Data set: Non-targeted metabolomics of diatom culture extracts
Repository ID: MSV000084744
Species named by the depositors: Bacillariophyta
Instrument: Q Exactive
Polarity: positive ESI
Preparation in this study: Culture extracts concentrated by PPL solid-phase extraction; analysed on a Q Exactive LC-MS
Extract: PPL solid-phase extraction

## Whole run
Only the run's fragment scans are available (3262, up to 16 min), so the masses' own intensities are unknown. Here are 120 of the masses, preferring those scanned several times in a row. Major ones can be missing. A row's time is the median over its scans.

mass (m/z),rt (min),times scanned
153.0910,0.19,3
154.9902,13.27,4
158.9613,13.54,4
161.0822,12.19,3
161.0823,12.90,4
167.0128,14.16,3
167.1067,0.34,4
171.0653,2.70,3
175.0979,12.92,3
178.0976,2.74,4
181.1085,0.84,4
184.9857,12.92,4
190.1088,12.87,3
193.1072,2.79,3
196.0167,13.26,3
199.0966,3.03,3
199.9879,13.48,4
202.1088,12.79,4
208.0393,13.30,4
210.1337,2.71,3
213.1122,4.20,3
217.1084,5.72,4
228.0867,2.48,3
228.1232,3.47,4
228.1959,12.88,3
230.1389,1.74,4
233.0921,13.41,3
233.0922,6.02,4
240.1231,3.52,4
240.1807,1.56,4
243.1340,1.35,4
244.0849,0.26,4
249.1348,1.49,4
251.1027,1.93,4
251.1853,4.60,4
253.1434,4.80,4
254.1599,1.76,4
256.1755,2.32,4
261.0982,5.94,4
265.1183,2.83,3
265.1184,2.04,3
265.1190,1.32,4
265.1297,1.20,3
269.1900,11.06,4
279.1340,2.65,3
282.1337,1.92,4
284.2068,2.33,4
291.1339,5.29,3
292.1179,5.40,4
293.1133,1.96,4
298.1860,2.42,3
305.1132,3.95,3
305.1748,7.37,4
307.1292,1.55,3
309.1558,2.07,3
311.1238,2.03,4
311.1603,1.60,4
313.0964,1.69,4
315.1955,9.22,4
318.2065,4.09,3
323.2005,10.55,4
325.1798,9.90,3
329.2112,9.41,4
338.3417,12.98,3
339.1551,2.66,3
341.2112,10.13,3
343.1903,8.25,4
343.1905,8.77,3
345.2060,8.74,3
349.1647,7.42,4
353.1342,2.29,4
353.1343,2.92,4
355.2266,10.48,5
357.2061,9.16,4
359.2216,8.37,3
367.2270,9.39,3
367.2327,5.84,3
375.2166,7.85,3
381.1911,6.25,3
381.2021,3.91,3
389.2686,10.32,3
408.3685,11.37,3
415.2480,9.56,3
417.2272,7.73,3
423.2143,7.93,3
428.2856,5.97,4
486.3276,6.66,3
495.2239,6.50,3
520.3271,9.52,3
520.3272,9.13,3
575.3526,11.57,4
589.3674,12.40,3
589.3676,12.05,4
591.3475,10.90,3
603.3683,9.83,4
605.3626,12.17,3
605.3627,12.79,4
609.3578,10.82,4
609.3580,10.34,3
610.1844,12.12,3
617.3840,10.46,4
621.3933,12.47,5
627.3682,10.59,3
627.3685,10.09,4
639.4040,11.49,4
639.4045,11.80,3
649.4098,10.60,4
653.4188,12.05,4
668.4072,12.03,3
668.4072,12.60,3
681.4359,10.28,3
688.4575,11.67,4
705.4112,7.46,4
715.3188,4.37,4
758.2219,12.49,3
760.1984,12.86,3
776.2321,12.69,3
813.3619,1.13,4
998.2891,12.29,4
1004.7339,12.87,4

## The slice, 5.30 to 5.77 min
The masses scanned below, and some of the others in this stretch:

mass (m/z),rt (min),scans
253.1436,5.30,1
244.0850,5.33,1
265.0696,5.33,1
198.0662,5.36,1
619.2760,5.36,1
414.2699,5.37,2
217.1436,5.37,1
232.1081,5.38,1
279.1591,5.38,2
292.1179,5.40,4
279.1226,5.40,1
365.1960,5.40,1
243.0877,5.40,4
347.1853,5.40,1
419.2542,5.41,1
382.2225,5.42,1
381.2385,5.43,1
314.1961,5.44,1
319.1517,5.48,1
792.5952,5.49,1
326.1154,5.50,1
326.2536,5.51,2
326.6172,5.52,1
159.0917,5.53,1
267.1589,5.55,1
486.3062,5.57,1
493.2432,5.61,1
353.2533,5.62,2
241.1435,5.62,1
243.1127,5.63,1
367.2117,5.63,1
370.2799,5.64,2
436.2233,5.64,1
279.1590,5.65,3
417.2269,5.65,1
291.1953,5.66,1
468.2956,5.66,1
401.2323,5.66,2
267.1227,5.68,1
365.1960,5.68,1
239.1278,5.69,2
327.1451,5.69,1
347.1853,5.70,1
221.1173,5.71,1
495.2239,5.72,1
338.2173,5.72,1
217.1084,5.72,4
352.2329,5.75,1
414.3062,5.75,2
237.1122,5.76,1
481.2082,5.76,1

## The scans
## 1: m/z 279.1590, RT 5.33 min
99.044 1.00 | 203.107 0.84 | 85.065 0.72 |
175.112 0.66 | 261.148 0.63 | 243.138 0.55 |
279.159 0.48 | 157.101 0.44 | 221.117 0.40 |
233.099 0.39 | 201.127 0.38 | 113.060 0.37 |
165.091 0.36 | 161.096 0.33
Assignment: The ion is C16H23O4+. Estimated probability 1.00.
Assigned peaks:
85.065 C5H9O+
99.044 C5H7O2+
113.060 C6H9O2+
157.101 C12H13+
161.096 C11H13O+
165.091 C10H13O2+
175.112 C12H15O+
201.127 C14H17O+ (C2H6O3 lost)
203.107 C13H15O2+ (C3H8O2 lost)
221.117 C13H17O3+ (C3H6O lost)
243.138 C16H19O2+ (2 H2O lost)
261.148 C16H21O3+ (H2O lost)
279.159 precursor

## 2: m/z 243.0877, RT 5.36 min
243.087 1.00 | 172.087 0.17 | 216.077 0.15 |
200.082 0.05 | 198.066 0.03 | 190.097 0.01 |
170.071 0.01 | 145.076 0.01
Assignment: lumichrome, C12H10N4O2, [M+H]+, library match (level 2). SMILES Cc1cc2nc3nc(O)nc(O)c3nc2cc1C.
Assigned peaks:
172.087 C10H10N3+ (C2HNO2 lost)
198.066 C11H8N3O+ (CH3NO lost)
200.082 C11H10N3O+ (HNCO lost)
216.077 C11H10N3O2+ (HCN lost)
243.087 precursor

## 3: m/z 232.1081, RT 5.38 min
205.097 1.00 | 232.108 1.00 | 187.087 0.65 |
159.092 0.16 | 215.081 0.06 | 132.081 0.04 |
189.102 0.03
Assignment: C12H14N3O2+; most likely C12H13N3O2 as [M+H]+. No structure assigned. Estimated probability 0.99.
Assigned peaks:
159.092 C10H11N2+ (C2H3NO2 lost)
187.087 C11H11N2O+ (CH3NO lost)
205.097 C11H13N2O2+ (HCN lost)
215.081 C12H11N2O2+ (NH3 lost)
232.108 precursor
Possible structures for C12H13N3O2 [M+H]+ (probability):
4,6,7-trimethyl-3-oxoquinoxaline-2-carboxamide, Cc1cc2nc(C(N)=O)c(=O)n(C)c2cc1C, p=0.43
not listed, p=0.57

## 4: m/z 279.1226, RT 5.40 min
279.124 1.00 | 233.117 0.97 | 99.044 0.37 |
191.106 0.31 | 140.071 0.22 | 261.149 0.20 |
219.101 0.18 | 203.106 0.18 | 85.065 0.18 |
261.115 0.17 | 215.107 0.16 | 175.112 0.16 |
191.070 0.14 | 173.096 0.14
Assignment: C15H19O5+; most likely C15H18O5 as [M+H]+. No structure assigned. Estimated probability 0.78.
Assigned peaks:
85.065 C5H9O+
99.044 C5H7O2+
173.096 C12H13O+
175.112 C12H15O+
191.070 C11H11O3+ (C4H8O2 lost)
191.106 C12H15O2+ (C3H4O3 lost)
203.106 C13H15O2+ (C2H4O3 lost)
215.107 C14H15O2+ (CH2O2 + H2O lost)
219.101 C13H15O3+ (C2H4O2 lost)
233.117 C14H17O3+ (CH2O2 lost)
279.124 precursor

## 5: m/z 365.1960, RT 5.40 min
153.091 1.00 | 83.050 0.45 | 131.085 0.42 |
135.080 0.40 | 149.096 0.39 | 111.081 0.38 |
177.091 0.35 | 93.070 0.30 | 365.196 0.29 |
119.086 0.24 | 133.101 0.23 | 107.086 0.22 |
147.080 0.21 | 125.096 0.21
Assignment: The ion is C20H29O6+. Estimated probability 1.00.
Assigned peaks:
83.050 C5H7O+
93.070 C7H9+
107.086 C8H11+
111.081 C7H11O+
119.086 C9H11+
125.096 C8H13O+
131.085 C10H11+
147.080 C10H11O+
153.091 C9H13O2+
177.091 C11H13O2+
365.196 precursor

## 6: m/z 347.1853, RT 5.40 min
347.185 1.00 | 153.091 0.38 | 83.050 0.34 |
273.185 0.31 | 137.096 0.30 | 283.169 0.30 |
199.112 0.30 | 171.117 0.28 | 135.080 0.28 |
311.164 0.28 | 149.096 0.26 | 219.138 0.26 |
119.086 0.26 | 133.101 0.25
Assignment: The ion is C20H27O5+. Estimated probability 0.99.
Assigned peaks:
83.050 C5H7O+
119.086 C9H11+
137.096 C9H13O+
153.091 C9H13O2+
171.117 C13H15+
199.112 C14H15O+
219.138 C14H19O2+
273.185 C18H25O2+ (C2H2O3 lost)
283.169 C19H23O2+ (CH2O2 + H2O lost)
311.164 C20H23O3+ (2 H2O lost)
347.185 precursor

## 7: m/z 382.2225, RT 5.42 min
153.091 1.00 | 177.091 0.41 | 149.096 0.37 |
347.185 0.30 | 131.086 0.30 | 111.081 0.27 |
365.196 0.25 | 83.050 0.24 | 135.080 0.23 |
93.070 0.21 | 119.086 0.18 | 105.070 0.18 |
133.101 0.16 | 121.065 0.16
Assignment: C20H32NO6+; most likely C20H28O6 as [M+NH4]+. No structure assigned. Estimated probability 1.00.
Assigned peaks:
83.050 C5H7O+
93.070 C7H9+
105.070 C8H9+
111.081 C7H11O+
119.086 C9H11+
121.065 C8H9O+
131.086 C10H11+
153.091 C9H13O2+
177.091 C11H13O2+
347.185 C20H27O5+ (H2O + NH3 lost)
365.196 C20H29O6+ (NH3 lost)

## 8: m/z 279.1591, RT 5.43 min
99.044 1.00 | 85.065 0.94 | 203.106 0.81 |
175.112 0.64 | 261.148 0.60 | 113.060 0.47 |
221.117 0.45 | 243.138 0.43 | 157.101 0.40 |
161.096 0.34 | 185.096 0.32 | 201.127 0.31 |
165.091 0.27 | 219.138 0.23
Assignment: The ion is C16H23O4+. Estimated probability 1.00.
Assigned peaks:
85.065 C5H9O+
99.044 C5H7O2+
113.060 C6H9O2+
157.101 C12H13+
161.096 C11H13O+
165.091 C10H13O2+
175.112 C12H15O+
185.096 C13H13O+
201.127 C14H17O+ (C2H6O3 lost)
203.106 C13H15O2+ (C3H8O2 lost)
219.138 C14H19O2+ (C2H4O2 lost)
221.117 C13H17O3+ (C3H6O lost)
243.138 C16H19O2+ (2 H2O lost)
261.148 C16H21O3+ (H2O lost)

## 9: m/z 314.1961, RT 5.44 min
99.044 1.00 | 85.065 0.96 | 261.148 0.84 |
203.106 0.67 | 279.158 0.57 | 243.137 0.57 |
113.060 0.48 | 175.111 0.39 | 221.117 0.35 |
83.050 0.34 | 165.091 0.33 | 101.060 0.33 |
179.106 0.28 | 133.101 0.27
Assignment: C16H28NO5+; most likely C16H24O5 as [M+NH4]+. No structure assigned. Estimated probability 0.99.
Assigned peaks:
83.050 C5H7O+
85.065 C5H9O+
99.044 C5H7O2+
101.060 C5H9O2+
113.060 C6H9O2+
165.091 C10H13O2+
179.106 C11H15O2+
203.106 C13H15O2+
221.117 C13H17O3+
243.137 C16H19O2+

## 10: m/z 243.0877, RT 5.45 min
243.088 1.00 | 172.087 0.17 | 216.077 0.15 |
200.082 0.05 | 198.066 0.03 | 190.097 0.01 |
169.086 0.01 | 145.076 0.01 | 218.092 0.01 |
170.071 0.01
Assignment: [M+H]+, C12H10N4O2, Cc1cc2nc3nc(O)nc(O)c3nc2cc1C, lumichrome [level 2].
Assigned peaks:
172.087 C10H10N3+ (C2HNO2 lost)
198.066 C11H8N3O+ (CH3NO lost)
200.082 C11H10N3O+ (HNCO lost)
216.077 C11H10N3O2+ (HCN lost)
243.088 precursor

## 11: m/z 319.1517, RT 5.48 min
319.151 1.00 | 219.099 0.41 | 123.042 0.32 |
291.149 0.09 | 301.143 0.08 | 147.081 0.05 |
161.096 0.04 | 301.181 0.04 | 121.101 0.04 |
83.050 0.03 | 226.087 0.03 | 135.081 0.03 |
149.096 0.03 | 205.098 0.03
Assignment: Elutes with scan 9, and the two masses fit one molecule, C16H24O5, as [M+NH4]+ there and [M+Na]+ here. So this ion is probably C16H24NaO5+.
Assigned peaks:
83.050 C5H7O+
123.042 C5H8NaO2+
147.081 C10H11O+
161.096 C11H13O+
219.099 C11H16NaO3+
319.151 precursor

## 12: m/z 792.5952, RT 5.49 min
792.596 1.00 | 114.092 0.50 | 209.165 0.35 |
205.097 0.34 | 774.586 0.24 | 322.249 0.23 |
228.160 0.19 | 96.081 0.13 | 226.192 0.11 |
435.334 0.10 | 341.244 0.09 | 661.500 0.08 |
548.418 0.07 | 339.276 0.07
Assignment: Precursor loses H2O to 774.586. Low-mass fragments fit 114.092 C6H12NO+, 96.081 C6H10N+.

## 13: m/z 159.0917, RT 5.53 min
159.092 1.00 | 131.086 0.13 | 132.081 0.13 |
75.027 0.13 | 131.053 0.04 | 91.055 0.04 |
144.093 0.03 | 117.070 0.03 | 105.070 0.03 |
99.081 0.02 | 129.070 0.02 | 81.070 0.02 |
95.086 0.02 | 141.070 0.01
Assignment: C10H11N2+; most likely C10H10N2 as [M+H]+. No structure assigned.

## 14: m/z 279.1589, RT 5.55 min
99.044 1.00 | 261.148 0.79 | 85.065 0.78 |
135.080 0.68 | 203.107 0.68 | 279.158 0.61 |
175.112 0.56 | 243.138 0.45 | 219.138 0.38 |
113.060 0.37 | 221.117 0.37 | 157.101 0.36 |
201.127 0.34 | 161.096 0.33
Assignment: The ion is C16H23O4+. Estimated probability 1.00.
Assigned peaks:
85.065 C5H9O+
99.044 C5H7O2+
113.060 C6H9O2+
157.101 C12H13+
161.096 C11H13O+
175.112 C12H15O+
201.127 C14H17O+ (C2H6O3 lost)
203.107 C13H15O2+ (C3H8O2 lost)
219.138 C14H19O2+ (C2H4O2 lost)
221.117 C13H17O3+ (C3H6O lost)
243.138 C16H19O2+ (2 H2O lost)
261.148 C16H21O3+ (H2O lost)
279.158 precursor

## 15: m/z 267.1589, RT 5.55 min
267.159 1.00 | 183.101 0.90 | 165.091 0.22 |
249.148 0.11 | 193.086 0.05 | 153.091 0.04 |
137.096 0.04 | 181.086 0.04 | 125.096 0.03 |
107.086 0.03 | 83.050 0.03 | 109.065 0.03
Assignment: The ion is C15H23O4+. Estimated probability 1.00.
Assigned peaks:
137.096 C9H13O+
153.091 C9H13O2+
165.091 C10H13O2+
181.086 C10H13O3+ (C5H10O lost)
183.101 C10H15O3+ (C5H8O lost)
193.086 C11H13O3+ (C4H10O lost)
249.148 C15H21O3+ (H2O lost)
267.159 precursor

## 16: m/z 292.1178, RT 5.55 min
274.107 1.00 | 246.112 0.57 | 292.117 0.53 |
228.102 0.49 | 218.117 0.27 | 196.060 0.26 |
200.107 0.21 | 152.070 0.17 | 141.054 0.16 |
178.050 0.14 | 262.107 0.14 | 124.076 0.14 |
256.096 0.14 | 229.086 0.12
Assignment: C15H18NO5+; most likely C15H17NO5 as [M+H]+. No structure assigned. Estimated probability 0.85.
Assigned peaks:
124.076 C7H10NO+
141.054 C7H9O3+
152.070 C8H10NO2+
178.050 C9H8NO3+
196.060 C9H10NO4+ (C6H8O lost)
200.107 C13H14NO+ (C2H4O4 lost)
218.117 C13H16NO2+ (C2H2O3 lost)
228.102 C14H14NO2+ (CH2O2 + H2O lost)
229.086 C14H13O3+ (CH5NO2 lost)
246.112 C14H16NO3+ (CH2O2 lost)
256.096 C15H14NO3+ (2 H2O lost)
262.107 C14H16NO4+ (CH2O lost)
274.107 C15H16NO4+ (H2O lost)
292.117 precursor

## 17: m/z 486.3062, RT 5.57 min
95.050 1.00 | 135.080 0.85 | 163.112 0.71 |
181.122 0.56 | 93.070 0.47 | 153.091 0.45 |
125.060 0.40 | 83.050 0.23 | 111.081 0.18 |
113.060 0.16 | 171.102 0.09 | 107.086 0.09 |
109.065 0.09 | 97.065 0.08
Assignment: The ion is C25H44NO8+. Estimated probability 0.98.
Assigned peaks:
83.050 C5H7O+
93.070 C7H9+
95.050 C6H7O+
97.065 C6H9O+
107.086 C8H11+
109.065 C7H9O+
111.081 C7H11O+
113.060 C6H9O2+
125.060 C7H9O2+
153.091 C9H13O2+
163.112 C11H15O+
171.102 C9H15O3+
181.122 C11H17O2+

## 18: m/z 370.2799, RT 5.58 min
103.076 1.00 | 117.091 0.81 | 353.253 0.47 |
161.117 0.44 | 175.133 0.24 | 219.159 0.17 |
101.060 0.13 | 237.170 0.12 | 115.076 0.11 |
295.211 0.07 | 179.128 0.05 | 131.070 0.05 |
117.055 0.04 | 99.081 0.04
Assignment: C17H40NO7+; most likely C17H36O7 as [M+NH4]+. No structure assigned. Estimated probability 0.98.
Assigned peaks:
99.081 C6H11O+
101.060 C5H9O2+
103.076 C5H11O2+
115.076 C6H11O2+
117.055 C5H9O3+
117.091 C6H13O2+
131.070 C6H11O3+
161.117 C8H17O3+
175.133 C9H19O3+
179.128 C8H19O4+
237.170 C11H25O5+
295.211 C14H31O6+ (C3H9NO lost)
353.253 C17H37O7+ (NH3 lost)
Possible structures for C17H36O7 [M+NH4]+ (probability):
CC(O)COC(C)COC(C)COC(C)COC(C)COCCO (in silico), p=0.07
OCCCOCCCOCCCOCCCOCCOCCCO (in silico), p=0.03
not listed, p=0.90

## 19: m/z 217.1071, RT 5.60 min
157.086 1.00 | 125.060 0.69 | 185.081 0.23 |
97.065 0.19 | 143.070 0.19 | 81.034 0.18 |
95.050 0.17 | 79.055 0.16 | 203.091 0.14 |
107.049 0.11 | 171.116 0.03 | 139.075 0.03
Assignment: C10H17O5+; most likely C10H16O5 as [M+H]+. No structure assigned. Estimated probability 0.97.
Assigned peaks:
79.055 C6H7+
81.034 C5H5O+
95.050 C6H7O+
97.065 C6H9O+
107.049 C7H7O+
125.060 C7H9O2+ (C3H8O3 lost)
143.070 C7H11O3+ (C3H6O2 lost)
157.086 C8H13O3+ (C2H4O2 lost)
185.081 C9H13O4+ (CH4O lost)
203.091 C9H15O5+ (CH2 lost)

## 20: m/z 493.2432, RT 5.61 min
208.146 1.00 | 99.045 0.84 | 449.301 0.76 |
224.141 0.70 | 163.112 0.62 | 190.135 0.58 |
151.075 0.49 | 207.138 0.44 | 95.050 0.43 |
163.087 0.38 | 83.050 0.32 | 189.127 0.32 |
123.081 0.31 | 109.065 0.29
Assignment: The ion is C26H37O9+. Estimated probability 0.92.
Assigned peaks:
83.050 C5H7O+
95.050 C6H7O+
99.045 C5H7O2+
109.065 C7H9O+
151.075 C9H11O2+
163.112 C11H15O+
189.127 C13H17O+
190.135 C13H18O+•
207.138 C13H19O2+
208.146 C13H20O2+•
224.141 C13H20O3+•

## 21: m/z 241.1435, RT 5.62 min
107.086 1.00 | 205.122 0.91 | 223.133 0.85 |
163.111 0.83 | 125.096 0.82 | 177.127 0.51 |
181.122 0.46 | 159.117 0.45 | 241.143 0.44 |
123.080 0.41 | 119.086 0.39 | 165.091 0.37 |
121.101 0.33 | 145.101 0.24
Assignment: C13H21O4+; most likely C13H20O4 as [M+H]+. No structure assigned. Estimated probability 0.86.
Assigned peaks:
107.086 C8H11+
119.086 C9H11+
125.096 C8H13O+
159.117 C12H15+
163.111 C11H15O+ (C2H6O3 lost)
165.091 C10H13O2+ (C3H8O2 lost)
177.127 C12H17O+ (CH2O2 + H2O lost)
181.122 C11H17O2+ (C2H4O2 lost)
205.122 C13H17O2+ (2 H2O lost)
223.133 C13H19O3+ (H2O lost)
241.143 precursor

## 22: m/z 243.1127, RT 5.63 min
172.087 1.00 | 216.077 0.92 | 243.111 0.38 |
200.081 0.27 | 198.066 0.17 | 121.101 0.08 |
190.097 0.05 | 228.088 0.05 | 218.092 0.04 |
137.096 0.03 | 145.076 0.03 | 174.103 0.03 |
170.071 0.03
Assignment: Low-mass fragments fit 172.087 C10H10N3+.

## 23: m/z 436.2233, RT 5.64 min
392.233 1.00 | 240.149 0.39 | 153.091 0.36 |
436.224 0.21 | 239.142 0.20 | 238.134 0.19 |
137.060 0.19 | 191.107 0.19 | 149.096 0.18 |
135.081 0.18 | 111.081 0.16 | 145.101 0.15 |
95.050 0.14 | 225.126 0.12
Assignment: Ion C25H30N3O4+; neutral C25H29N3O4, RDBE 13; structure open.
Assigned peaks:
95.050 C6H7O+
111.081 C7H11O+
137.060 C8H9O2+
153.091 C9H13O2+
191.107 C12H15O2+
225.126 C14H15N3+•
238.134 C15H16N3+
239.142 C15H17N3+•
240.149 C15H18N3+
392.233 C24H30N3O2+ (CO2 lost)
436.224 precursor

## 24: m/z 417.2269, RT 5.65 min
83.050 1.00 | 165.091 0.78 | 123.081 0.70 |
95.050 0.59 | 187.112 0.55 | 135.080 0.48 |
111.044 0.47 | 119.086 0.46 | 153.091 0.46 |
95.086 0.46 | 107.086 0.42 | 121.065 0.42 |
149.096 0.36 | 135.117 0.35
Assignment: C24H33O6+; most likely C24H32O6 as [M+H]+. No structure assigned. Estimated probability 0.96.
Assigned peaks:
83.050 C5H7O+
95.050 C6H7O+
95.086 C7H11+
107.086 C8H11+
111.044 C6H7O2+
119.086 C9H11+
121.065 C8H9O+
135.117 C10H15+
153.091 C9H13O2+
165.091 C10H13O2+
187.112 C13H15O+

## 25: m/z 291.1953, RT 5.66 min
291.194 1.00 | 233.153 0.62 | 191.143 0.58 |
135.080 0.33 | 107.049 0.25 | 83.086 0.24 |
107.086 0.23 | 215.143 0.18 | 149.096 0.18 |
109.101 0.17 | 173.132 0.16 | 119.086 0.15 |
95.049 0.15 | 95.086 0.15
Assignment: The ion is C18H27O3+. Estimated probability 0.99.
Assigned peaks:
83.086 C6H11+
95.049 C6H7O+
95.086 C7H11+
107.049 C7H7O+
107.086 C8H11+
109.101 C8H13+
119.086 C9H11+
173.132 C13H17+
191.143 C13H19O+
215.143 C15H19O+ (C3H8O2 lost)
233.153 C15H21O2+ (C3H6O lost)
291.194 precursor

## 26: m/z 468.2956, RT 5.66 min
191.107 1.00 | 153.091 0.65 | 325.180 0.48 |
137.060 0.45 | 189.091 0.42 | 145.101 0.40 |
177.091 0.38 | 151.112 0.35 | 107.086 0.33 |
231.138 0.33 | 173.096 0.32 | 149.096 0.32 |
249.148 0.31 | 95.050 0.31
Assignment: C25H42NO7+; most likely C25H38O7 as [M+NH4]+. No structure assigned. Estimated probability 0.98.
Assigned peaks:
95.050 C6H7O+
107.086 C8H11+
137.060 C8H9O2+
151.112 C10H15O+
153.091 C9H13O2+
173.096 C12H13O+
177.091 C11H13O2+
189.091 C12H13O2+
191.107 C12H15O2+
231.138 C15H19O2+
249.148 C15H21O3+

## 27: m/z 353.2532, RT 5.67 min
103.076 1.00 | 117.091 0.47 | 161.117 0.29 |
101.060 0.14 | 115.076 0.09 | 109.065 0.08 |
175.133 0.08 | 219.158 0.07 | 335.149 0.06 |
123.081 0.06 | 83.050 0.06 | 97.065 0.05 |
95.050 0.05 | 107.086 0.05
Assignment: Appears at about the same time as scan 18, and together they fit one molecule, C17H36O7, as [M+NH4]+ there and [M+H]+ here. That would make the ion C17H37O7+.
Assigned peaks:
83.050 C5H7O+
95.050 C6H7O+
97.065 C6H9O+
101.060 C5H9O2+
103.076 C5H11O2+
107.086 C8H11+
109.065 C7H9O+
115.076 C6H11O2+
117.091 C6H13O2+
161.117 C8H17O3+
175.133 C9H19O3+
219.158 C11H23O4+

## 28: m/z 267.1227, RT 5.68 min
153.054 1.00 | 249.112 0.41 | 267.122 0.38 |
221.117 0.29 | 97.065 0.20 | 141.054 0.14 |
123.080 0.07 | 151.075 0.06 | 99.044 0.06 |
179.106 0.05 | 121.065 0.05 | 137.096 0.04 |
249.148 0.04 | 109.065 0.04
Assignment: The ion is C14H19O5+. Estimated probability 1.00.
Assigned peaks:
97.065 C6H9O+
99.044 C5H7O2+
121.065 C8H9O+
137.096 C9H13O+
141.054 C7H9O3+
151.075 C9H11O2+
153.054 C8H9O3+
179.106 C11H15O2+ (C3H4O3 lost)
221.117 C13H17O3+ (CH2O2 lost)
249.112 C14H17O4+ (H2O lost)
267.122 precursor

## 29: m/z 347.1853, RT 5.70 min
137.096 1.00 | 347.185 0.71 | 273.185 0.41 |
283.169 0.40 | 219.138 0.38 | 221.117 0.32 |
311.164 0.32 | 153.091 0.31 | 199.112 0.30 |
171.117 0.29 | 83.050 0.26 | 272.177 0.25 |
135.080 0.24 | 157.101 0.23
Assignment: The ion is C20H27O5+. Estimated probability 1.00.
Assigned peaks:
83.050 C5H7O+
137.096 C9H13O+
153.091 C9H13O2+
157.101 C12H13+
171.117 C13H15+
199.112 C14H15O+
219.138 C14H19O2+
221.117 C13H17O3+
272.177 C18H24O2+•
273.185 C18H25O2+ (C2H2O3 lost)
283.169 C19H23O2+ (CH2O2 + H2O lost)
311.164 C20H23O3+ (2 H2O lost)
347.185 precursor

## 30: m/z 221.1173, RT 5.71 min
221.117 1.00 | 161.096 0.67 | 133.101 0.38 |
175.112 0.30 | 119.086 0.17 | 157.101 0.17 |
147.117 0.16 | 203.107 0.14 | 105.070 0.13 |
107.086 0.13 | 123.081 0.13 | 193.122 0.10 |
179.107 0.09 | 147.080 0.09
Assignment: The ion is C13H17O3+. Estimated probability 1.00.
Assigned peaks:
105.070 C8H9+
107.086 C8H11+
119.086 C9H11+
147.080 C10H11O+ (C3H6O2 lost)
147.117 C11H15+ (C2H2O3 lost)
157.101 C12H13+ (CH2O2 + H2O lost)
161.096 C11H13O+ (C2H4O2 lost)
175.112 C12H15O+ (CH2O2 lost)
179.107 C11H15O2+ (C2H2O lost)
193.122 C12H17O2+ (CO lost)
203.107 C13H15O2+ (H2O lost)
221.117 precursor

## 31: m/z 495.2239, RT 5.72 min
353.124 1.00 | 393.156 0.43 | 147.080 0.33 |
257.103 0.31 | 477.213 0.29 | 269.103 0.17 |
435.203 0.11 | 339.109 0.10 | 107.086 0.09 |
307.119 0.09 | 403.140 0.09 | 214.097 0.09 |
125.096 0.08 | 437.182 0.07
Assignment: C26H31N4O6+; most likely C26H30N4O6 as [M+H]+. No structure assigned. Estimated probability 0.85.
Assigned peaks:
107.086 C8H11+
125.096 C8H13O+
147.080 C10H11O+
214.097 C12H12N3O+
307.119 C17H15N4O2+
339.109 C17H15N4O4+
353.124 C18H17N4O4+
393.156 C21H21N4O4+
435.203 C24H27N4O4+ (C2H4O2 lost)
437.182 C23H25N4O5+ (C3H6O lost)
477.213 C26H29N4O5+ (H2O lost)

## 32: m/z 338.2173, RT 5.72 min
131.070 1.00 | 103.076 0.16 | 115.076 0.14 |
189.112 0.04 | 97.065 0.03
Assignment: C15H32NO7+; most likely C15H28O7 as [M+NH4]+. No structure assigned. Estimated probability 0.93.
Assigned peaks:
103.076 C5H11O2+
115.076 C6H11O2+
131.070 C6H11O3+

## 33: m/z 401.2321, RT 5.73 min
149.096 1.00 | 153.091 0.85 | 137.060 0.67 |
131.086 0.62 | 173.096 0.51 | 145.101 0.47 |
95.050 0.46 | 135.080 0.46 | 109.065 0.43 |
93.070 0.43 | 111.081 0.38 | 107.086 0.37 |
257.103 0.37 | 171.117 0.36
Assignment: The ion is C24H33O5+. Estimated probability 1.00.
Assigned peaks:
93.070 C7H9+
95.050 C6H7O+
107.086 C8H11+
109.065 C7H9O+
111.081 C7H11O+
131.086 C10H11+
137.060 C8H9O2+
153.091 C9H13O2+
171.117 C13H15+
173.096 C12H13O+

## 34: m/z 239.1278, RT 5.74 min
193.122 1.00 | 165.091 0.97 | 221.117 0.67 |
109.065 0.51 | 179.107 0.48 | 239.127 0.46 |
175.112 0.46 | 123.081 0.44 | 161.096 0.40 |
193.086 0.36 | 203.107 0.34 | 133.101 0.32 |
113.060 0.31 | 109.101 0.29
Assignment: C13H19O4+; most likely C13H18O4 as [M+H]+. No structure assigned. Estimated probability 0.86.
Assigned peaks:
109.065 C7H9O+
109.101 C8H13+
113.060 C6H9O2+
161.096 C11H13O+ (C2H6O3 lost)
165.091 C10H13O2+ (C3H6O2 lost)
175.112 C12H15O+ (CH2O2 + H2O lost)
179.107 C11H15O2+ (C2H4O2 lost)
193.086 C11H13O3+ (C2H6O lost)
193.122 C12H17O2+ (CH2O2 lost)
203.107 C13H15O2+ (2 H2O lost)
221.117 C13H17O3+ (H2O lost)
239.127 precursor

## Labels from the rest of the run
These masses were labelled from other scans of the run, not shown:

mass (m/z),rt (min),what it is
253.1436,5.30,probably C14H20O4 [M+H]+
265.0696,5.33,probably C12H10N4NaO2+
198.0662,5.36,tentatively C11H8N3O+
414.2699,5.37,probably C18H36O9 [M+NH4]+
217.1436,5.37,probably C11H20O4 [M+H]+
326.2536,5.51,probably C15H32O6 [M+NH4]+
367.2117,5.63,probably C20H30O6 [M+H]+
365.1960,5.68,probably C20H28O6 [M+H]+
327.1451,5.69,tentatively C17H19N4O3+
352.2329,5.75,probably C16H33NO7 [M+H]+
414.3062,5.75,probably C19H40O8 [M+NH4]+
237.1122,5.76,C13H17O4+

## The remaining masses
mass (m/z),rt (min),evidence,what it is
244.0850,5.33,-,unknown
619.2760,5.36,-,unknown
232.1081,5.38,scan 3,probably C12H13N3O2 [M+H]+
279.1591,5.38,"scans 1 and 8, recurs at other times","C16H23O4+ (perhaps background, or a peak's tail)"
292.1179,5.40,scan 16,probably C15H17NO5 [M+H]+
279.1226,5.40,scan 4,probably C15H18O5 [M+H]+
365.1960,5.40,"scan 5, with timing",probably [M+H]+ of the molecule that gives 382.2225 (C20H28O6)
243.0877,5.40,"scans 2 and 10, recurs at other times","putatively lumichrome, C12H10N4O2 [M+H]+ (perhaps background, or a peak's tail)"
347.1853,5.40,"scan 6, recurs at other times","C20H27O5+ (perhaps background, or a peak's tail)"
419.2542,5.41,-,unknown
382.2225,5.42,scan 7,probably C20H28O6 [M+NH4]+
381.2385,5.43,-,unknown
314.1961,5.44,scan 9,probably C16H24O5 [M+NH4]+
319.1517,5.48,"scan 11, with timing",probably [M+Na]+ of the molecule that gives 314.1961 (C16H24O5)
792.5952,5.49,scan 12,unknown
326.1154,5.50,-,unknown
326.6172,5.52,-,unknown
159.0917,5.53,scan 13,probably C10H10N2 [M+H]+
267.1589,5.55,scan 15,C15H23O4+
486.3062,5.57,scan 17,C25H44NO8+
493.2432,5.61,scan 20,C26H37O9+
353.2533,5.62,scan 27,probably C17H36O7 [M+H]+
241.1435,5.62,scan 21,probably C13H20O4 [M+H]+
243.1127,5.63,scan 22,unknown
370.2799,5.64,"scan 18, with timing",probably [M+NH4]+ of the molecule that gives 353.2533 (C17H36O7)
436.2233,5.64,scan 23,C25H30N3O4+
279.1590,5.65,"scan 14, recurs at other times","C16H23O4+ (perhaps background, or a peak's tail)"
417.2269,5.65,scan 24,probably C24H32O6 [M+H]+
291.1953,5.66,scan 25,C18H27O3+
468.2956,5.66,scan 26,probably C25H38O7 [M+NH4]+
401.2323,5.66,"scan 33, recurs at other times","C24H33O5+ (perhaps background, or a peak's tail)"
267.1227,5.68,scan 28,C14H19O5+
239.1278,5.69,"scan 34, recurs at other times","probably C13H18O4 [M+H]+ (perhaps background, or a peak's tail)"
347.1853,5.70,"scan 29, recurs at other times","C20H27O5+ (perhaps background, or a peak's tail)"
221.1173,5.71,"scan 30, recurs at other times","C13H17O3+ (perhaps background, or a peak's tail)"
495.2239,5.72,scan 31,probably C26H30N4O6 [M+H]+
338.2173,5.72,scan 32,probably C15H28O7 [M+NH4]+
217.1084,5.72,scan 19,probably C10H16O5 [M+H]+
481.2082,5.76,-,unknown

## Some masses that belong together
- At 5.42 min, 2 masses probably come from one molecule, C20H28O6: 382.2225 [M+NH4]+ and 365.1960 [M+H]+.
- At 5.44 min, 2 masses probably come from one molecule, C16H24O5: 314.1961 [M+NH4]+ and 319.1517 [M+Na]+.
- At 5.62 min, 2 masses probably come from one molecule, C17H36O7: 353.2533 [M+H]+ and 370.2799 [M+NH4]+.